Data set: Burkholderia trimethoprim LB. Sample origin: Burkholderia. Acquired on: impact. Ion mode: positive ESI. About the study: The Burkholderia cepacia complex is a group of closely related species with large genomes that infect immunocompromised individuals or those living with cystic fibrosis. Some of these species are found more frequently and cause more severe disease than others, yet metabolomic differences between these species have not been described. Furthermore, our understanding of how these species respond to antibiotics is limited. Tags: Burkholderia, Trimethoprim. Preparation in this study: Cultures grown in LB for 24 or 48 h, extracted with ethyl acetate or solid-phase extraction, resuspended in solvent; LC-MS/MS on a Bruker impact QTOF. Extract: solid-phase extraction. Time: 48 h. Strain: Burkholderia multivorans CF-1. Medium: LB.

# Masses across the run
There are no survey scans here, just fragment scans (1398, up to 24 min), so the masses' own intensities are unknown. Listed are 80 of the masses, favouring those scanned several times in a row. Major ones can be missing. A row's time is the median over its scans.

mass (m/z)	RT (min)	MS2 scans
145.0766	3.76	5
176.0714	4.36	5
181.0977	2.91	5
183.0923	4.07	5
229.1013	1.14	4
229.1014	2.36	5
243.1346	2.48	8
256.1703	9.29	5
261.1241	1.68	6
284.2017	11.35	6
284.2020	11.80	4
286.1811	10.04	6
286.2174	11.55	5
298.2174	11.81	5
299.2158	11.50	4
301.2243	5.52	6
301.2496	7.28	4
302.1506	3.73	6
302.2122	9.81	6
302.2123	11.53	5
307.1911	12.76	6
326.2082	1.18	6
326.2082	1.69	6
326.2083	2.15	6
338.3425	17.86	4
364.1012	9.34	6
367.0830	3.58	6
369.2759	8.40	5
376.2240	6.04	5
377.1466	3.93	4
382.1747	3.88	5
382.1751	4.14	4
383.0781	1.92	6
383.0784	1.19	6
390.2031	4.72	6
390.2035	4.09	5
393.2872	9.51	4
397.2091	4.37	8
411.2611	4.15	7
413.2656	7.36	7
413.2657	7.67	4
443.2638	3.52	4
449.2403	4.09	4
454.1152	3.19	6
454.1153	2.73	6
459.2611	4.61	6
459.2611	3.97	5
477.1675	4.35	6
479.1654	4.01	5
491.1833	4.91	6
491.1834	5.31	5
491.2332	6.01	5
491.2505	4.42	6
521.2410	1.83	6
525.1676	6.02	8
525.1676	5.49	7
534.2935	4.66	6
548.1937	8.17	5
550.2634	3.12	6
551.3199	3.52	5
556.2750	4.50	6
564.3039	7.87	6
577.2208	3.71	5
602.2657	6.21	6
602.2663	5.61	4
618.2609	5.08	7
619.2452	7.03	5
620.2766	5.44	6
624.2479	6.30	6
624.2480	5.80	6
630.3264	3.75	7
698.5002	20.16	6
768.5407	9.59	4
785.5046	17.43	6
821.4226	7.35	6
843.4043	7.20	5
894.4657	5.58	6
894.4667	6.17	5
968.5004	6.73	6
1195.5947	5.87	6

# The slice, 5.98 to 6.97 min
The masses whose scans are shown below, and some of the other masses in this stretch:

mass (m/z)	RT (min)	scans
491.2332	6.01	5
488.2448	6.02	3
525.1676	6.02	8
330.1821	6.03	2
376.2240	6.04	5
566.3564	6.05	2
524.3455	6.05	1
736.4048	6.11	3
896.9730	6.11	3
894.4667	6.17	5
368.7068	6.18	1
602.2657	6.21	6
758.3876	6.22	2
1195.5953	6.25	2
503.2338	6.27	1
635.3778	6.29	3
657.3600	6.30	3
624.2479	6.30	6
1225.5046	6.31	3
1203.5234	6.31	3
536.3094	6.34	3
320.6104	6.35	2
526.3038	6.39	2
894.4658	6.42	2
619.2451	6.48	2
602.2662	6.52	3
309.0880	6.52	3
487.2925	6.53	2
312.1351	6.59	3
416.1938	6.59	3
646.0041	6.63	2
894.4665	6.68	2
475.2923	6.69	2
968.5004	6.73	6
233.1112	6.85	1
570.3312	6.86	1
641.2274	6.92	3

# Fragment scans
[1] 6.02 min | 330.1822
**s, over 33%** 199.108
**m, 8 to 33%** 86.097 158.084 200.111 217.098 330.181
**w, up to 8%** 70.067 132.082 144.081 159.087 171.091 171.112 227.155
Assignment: Best ion formula, uncertain: C18H24N3O3+. Confidence 0.55.
Fragment ions: 330.181: C18H24N3O3+ (precursor) | 227.155: C15H19N2+ | 217.098: C12H13N2O2+ | 199.108: C9H15N2O3+ | 171.091: C11H11N2+ | 158.084: C10H10N2+• | 144.081: C10H10N+ | 86.097: C5H12N+

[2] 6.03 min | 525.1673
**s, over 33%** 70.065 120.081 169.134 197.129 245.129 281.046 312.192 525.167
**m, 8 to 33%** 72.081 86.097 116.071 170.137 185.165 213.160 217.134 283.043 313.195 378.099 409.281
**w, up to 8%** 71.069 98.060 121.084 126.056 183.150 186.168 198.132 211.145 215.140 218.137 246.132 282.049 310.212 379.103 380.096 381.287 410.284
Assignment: Fragments with one fitting formula: 169.134 C9H17N2O+, 126.056 C6H8NO2+, 120.081 C8H10N+, 116.071 C5H10NO2+, 98.060 C5H8NO+, 86.097 C5H12N+, 72.081 C4H10N+, 70.065 C4H8N+. Possible markers: 120.081 (phenylalanine immonium), 70.065 (proline immonium).

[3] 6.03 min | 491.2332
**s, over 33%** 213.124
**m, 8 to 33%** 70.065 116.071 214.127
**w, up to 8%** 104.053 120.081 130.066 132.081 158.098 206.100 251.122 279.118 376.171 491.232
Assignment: The ion is C24H35N4O5S+. Confidence 1.00. Class: Polypeptides.
Fragment ions: 491.232: C24H35N4O5S+ (precursor) | 251.122: C13H19N2OS+ | 213.124: C10H17N2O3+ | 206.100: C12H16NS+ | 120.081: C8H10N+ | 116.071: C5H10NO2+ | 104.053: C4H10NS+ | 70.065: C4H8N+

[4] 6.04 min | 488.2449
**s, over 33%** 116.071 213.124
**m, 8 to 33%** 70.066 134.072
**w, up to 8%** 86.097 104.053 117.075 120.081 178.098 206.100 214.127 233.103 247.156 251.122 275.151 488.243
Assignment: Fragments with one fitting formula: 116.071 C5H10NO2+, 86.097 C5H12N+, 70.066 C4H8N+. Possible markers: 70.066 (proline immonium).

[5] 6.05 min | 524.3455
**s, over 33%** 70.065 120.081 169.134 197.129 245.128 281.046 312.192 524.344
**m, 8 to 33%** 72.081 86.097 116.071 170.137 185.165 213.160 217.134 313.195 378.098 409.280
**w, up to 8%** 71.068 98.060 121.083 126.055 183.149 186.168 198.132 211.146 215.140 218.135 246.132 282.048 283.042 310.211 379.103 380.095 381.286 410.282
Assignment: [M+H]+ of C26H45N5O6; a weak lead is CC(C)CC(NC(=O)C(N)C(C)C)C(=O)N1CCCC1C(=O)NC(C(=O)N1CCCC1C(=O)O)C(C)C or something close to it. Confidence 0.52.
Fragment ions: 524.344: C26H46N5O6+ (precursor) | 409.280: C21H37N4O4+ | 312.192: C15H26N3O4+ | 245.128: C14H17N2O2+ | 217.134: C13H17N2O+ | 215.140: C10H19N2O3+ | 213.160: C11H21N2O2+ | 197.129: C10H17N2O2+ | 185.165: C10H21N2O+ | 169.134: C9H17N2O+ | 126.055: C6H8NO2+ | 120.081: C8H10N+ | 116.071: C5H10NO2+ | 98.060: C5H8NO+ | 86.097: C5H12N+ | 72.081: C4H10N+ | 70.065: C4H8N+

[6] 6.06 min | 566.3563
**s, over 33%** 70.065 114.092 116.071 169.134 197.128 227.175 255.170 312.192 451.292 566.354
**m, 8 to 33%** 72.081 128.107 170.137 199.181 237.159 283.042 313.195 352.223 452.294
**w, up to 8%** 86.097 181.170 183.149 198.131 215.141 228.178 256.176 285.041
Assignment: Ion C28H48N5O7+, likely [M+H]+ of C28H47N5O7; structure open. Confidence 0.99.
Fragment ions: 566.354: C28H48N5O7+ (precursor) | 451.292: C23H39N4O5+ | 352.223: C18H30N3O4+ | 312.192: C15H26N3O4+ | 255.170: C13H23N2O3+ | 237.159: C13H21N2O2+ | 227.175: C12H23N2O2+ | 199.181: C11H23N2O+ | 197.128: C10H17N2O2+ | 181.170: C11H21N2+ | 169.134: C9H17N2O+ | 128.107: C7H14NO+ | 116.071: C5H10NO2+ | 114.092: C6H12NO+ | 86.097: C5H12N+ | 72.081: C4H10N+ | 70.065: C4H8N+

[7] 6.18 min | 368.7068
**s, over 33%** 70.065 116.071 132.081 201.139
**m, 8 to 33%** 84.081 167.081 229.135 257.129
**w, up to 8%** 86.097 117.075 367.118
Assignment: Fragments with one fitting formula: 167.081 C8H11N2O2+, 132.081 C9H10N+, 116.071 C5H10NO2+, 86.097 C5H12N+, 84.081 C5H10N+, 70.065 C4H8N+. Possible markers: 70.065 (proline immonium).

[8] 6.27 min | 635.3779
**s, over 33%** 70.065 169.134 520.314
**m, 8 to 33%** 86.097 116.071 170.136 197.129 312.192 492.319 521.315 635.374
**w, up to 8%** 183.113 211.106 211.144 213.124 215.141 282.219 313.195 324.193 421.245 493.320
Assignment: Ion C31H51N6O8+, likely [M+H]+ of C31H50N6O8; structure open. Confidence 1.00.
Fragment ions: 635.374: C31H51N6O8+ (precursor) | 520.314: C26H42N5O6+ | 492.319: C25H42N5O5+ | 421.245: C21H33N4O5+ | 324.193: C16H26N3O4+ | 312.192: C15H26N3O4+ | 211.144: C11H19N2O2+ | 197.129: C10H17N2O2+ | 183.113: C9H15N2O2+ | 169.134: C9H17N2O+ | 116.071: C5H10NO2+ | 86.097: C5H12N+ | 70.065: C4H8N+

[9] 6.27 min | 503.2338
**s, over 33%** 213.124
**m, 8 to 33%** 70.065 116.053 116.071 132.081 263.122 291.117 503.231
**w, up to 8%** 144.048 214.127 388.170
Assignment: Formula candidates: C25H35N4O5S+, score 0.32. Fragments with one fitting formula: 132.081 C9H10N+, 116.071 C5H10NO2+, 70.065 C4H8N+. Possible markers: 70.065 (proline immonium).

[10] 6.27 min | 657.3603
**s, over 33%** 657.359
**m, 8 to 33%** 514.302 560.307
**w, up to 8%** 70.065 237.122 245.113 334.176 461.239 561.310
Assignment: Elutes with scan 8, and together they fit one molecule, C31H50N6O8, as [M+H]+ there and [M+Na]+ here. That would make the ion C31H50N6NaO8+.
Fragment ions: 657.359: C31H50N6NaO8+ (precursor) | 334.176: C17H24N3O4+ | 245.113: C10H17N2O5+ | 237.122: C10H15N5O2+• | 70.065: C4H8N+

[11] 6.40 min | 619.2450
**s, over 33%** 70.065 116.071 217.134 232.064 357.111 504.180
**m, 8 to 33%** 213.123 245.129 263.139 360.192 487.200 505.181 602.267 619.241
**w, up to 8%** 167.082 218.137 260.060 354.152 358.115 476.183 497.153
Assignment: Ion C29H39N4O9S+, likely [M+H]+ of C29H38N4O9S; structure open. Confidence 0.95.
Fragment ions: 619.241: C29H39N4O9S+ (precursor) | 504.180: C24H30N3O7S+ | 476.183: C26H26N3O6+ | 360.192: C19H26N3O4+ | 357.111: C15H21N2O6S+ | 263.139: C14H19N2O3+ | 260.060: C10H14NO5S+ | 245.129: C14H17N2O2+ | 232.064: C9H14NO4S+ | 217.134: C13H17N2O+ | 213.123: C10H17N2O3+ | 167.082: C8H11N2O2+ | 116.071: C5H10NO2+ | 70.065: C4H8N+

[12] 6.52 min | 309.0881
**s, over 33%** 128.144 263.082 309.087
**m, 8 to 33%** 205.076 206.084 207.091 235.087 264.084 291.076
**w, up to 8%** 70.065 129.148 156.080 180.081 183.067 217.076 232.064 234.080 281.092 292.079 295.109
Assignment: Ion C17H13N2O4+, likely [M+H]+ of C17H12N2O4; structure open. Confidence 0.99.
Fragment ions: 309.087: C17H13N2O4+ (precursor) | 291.076: C17H11N2O3+ | 281.092: C16H13N2O3+ | 263.082: C16H11N2O2+ | 235.087: C15H11N2O+ | 217.076: C15H9N2+ | 207.091: C14H11N2+ | 206.084: C14H10N2+• | 205.076: C14H9N2+ | 180.081: C13H10N+
Possible structures for C17H12N2O4 [M+H]+ (probability): Flazin, O=C(O)c1cc2c([nH]c3ccccc32)c(-c2ccc(CO)o2)n1 (47%) | Chaetominedione, O=c1[nH]c(=O)c(-c2ccc(CO)o2)c2[nH]c3ccccc3cc1-2 (10%) | O=C(O)c1cccc2[nH]c(C=Cc3ccc4c(c3)OOC4)nc12 (8%) | O=C1c2ncccc2-c2[nH]c(=O)c3cc(CO)c(CO)cc3c21 (3%) | not listed (32%)

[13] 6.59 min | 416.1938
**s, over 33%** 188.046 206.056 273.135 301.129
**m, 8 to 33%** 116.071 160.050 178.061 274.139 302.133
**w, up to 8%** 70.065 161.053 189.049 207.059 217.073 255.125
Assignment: Ion C20H26N5O5+, likely [M+H]+ of C20H25N5O5; structure open. Confidence 0.95.
Fragment ions: 301.129: C15H17N4O3+ | 273.135: C14H17N4O2+ | 255.125: C14H15N4O+ | 217.073: C10H9N4O2+ | 206.056: C9H8N3O3+ | 188.046: C9H6N3O2+ | 178.061: C8H8N3O2+ | 160.050: C8H6N3O+ | 116.071: C5H10NO2+ | 70.065: C4H8N+

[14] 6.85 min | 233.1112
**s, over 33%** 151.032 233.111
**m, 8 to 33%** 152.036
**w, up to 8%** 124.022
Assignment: [M+H]+ of C13H16N2S, probably N-Cyclohexyl-1,3-benzothiazol-2-amine, c1ccc2sc(NC3CCCCC3)nc2c1. Confidence 0.77.
Fragment ions: 233.111: C13H17N2S+ (precursor) | 151.032: C7H7N2S+ from *Nc1nc2ccccc2s1 | 124.022: C6H6NS+
Possible structures for C13H16N2S [M+H]+ (probability): N-Cyclohexyl-1,3-benzothiazol-2-amine, c1ccc2sc(NC3CCCCC3)nc2c1 (77%) | not listed (23%)

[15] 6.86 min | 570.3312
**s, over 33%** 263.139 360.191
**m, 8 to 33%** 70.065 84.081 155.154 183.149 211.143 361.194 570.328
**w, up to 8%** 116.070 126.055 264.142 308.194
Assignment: Ion C30H44N5O6+, likely [M+H]+ of C30H43N5O6; structure open. Confidence 1.00.
Fragment ions: 570.328: C30H44N5O6+ (precursor) | 360.191: C19H26N3O4+ | 308.194: C11H26N5O5+ | 263.139: C14H19N2O3+ | 211.143: C9H17N5O+• | 183.149: C10H19N2O+ | 155.154: C9H19N2+ | 126.055: C6H8NO2+ | 116.070: C5H10NO2+ | 84.081: C5H10N+ | 70.065: C4H8N+
Possible structures for C30H43N5O6 [M+H]+ (probability): CC(C)CC(N)C(=O)N1CCCC1C(=O)N1CCCC1C(=O)N1CCCC1C(=O)NC(Cc1ccccc1)C(=O)O (24%) | CCC(C)C(NC(=O)C1CCCN1)C(=O)N1CCCC1C(=O)N1CCCC1C(=O)NC(Cc1ccccc1)C(=O)O (in silico) (5%) | CCC(C)C(N)C(=O)N1CCCC1C(=O)N1CCCC1C(=O)N1CCCC1C(=O)NC(Cc1ccccc1)C(=O)O (in silico) (3%) | not listed (68%)

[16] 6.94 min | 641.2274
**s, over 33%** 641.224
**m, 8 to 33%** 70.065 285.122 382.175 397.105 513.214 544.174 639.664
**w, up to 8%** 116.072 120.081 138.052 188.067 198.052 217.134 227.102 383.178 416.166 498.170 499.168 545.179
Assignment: Best ion formula, uncertain: C29H38N4NaO9S+. Confidence 0.61.
Fragment ions: 641.224: C29H38N4NaO9S+ (precursor) | 227.102: C10H15N2O4+ | 217.134: C13H17N2O+ | 138.052: C5H9NNaO2+ | 120.081: C8H10N+ | 70.065: C4H8N+

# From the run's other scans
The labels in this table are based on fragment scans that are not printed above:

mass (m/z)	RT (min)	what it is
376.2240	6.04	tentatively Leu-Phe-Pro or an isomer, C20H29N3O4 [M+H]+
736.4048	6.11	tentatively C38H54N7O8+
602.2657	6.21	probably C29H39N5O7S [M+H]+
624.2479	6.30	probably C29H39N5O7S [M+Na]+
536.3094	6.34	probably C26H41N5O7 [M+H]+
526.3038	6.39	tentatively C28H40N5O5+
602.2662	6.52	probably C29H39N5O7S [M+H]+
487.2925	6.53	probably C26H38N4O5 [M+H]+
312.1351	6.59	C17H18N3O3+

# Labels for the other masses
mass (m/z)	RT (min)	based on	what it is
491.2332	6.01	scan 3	C24H35N4O5S+
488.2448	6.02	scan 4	unknown
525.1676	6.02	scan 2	unknown
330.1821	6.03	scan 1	tentatively C18H24N3O3+
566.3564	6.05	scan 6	probably C28H47N5O7 [M+H]+
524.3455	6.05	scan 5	tentatively CC(C)CC(NC(=O)C(N)C(C)C)C(=O)N1CCCC1C(=O)NC(C(=O)N1CCCC1C(=O)O)C(C)C or an isomer, C26H45N5O6 [M+H]+
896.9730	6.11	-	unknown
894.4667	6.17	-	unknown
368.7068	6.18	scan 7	unknown
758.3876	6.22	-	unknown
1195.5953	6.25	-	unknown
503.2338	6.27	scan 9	unknown
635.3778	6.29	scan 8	probably C31H50N6O8 [M+H]+
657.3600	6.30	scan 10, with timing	probably [M+Na]+ of the molecule that gives 635.3778 (C31H50N6O8)
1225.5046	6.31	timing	probably [2M+Na]+ of the molecule that gives 624.2479 (C29H39N5O7S)
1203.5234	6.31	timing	probably [2M+H]+ of the molecule that gives 624.2479 (C29H39N5O7S)
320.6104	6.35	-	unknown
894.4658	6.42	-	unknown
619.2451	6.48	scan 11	probably C29H38N4O9S [M+H]+
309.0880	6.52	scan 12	probably C17H12N2O4 [M+H]+
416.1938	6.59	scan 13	probably C20H25N5O5 [M+H]+
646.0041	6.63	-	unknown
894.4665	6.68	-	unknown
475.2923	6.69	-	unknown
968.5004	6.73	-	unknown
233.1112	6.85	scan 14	likely N-Cyclohexyl-1,3-benzothiazol-2-amine, C13H16N2S [M+H]+, usually a lab contaminant
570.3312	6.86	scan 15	probably C30H43N5O6 [M+H]+
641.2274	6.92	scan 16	tentatively C29H38N4NaO9S+

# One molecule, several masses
- At 6.29 min, 2 masses probably come from one molecule, C31H50N6O8: 635.3778 [M+H]+ and 657.3600 [M+Na]+.
- At 6.30 min, 3 masses probably come from one molecule, C29H39N5O7S: 624.2479 [M+Na]+, 1203.5234 [2M+H]+ and 1225.5046 [2M+Na]+.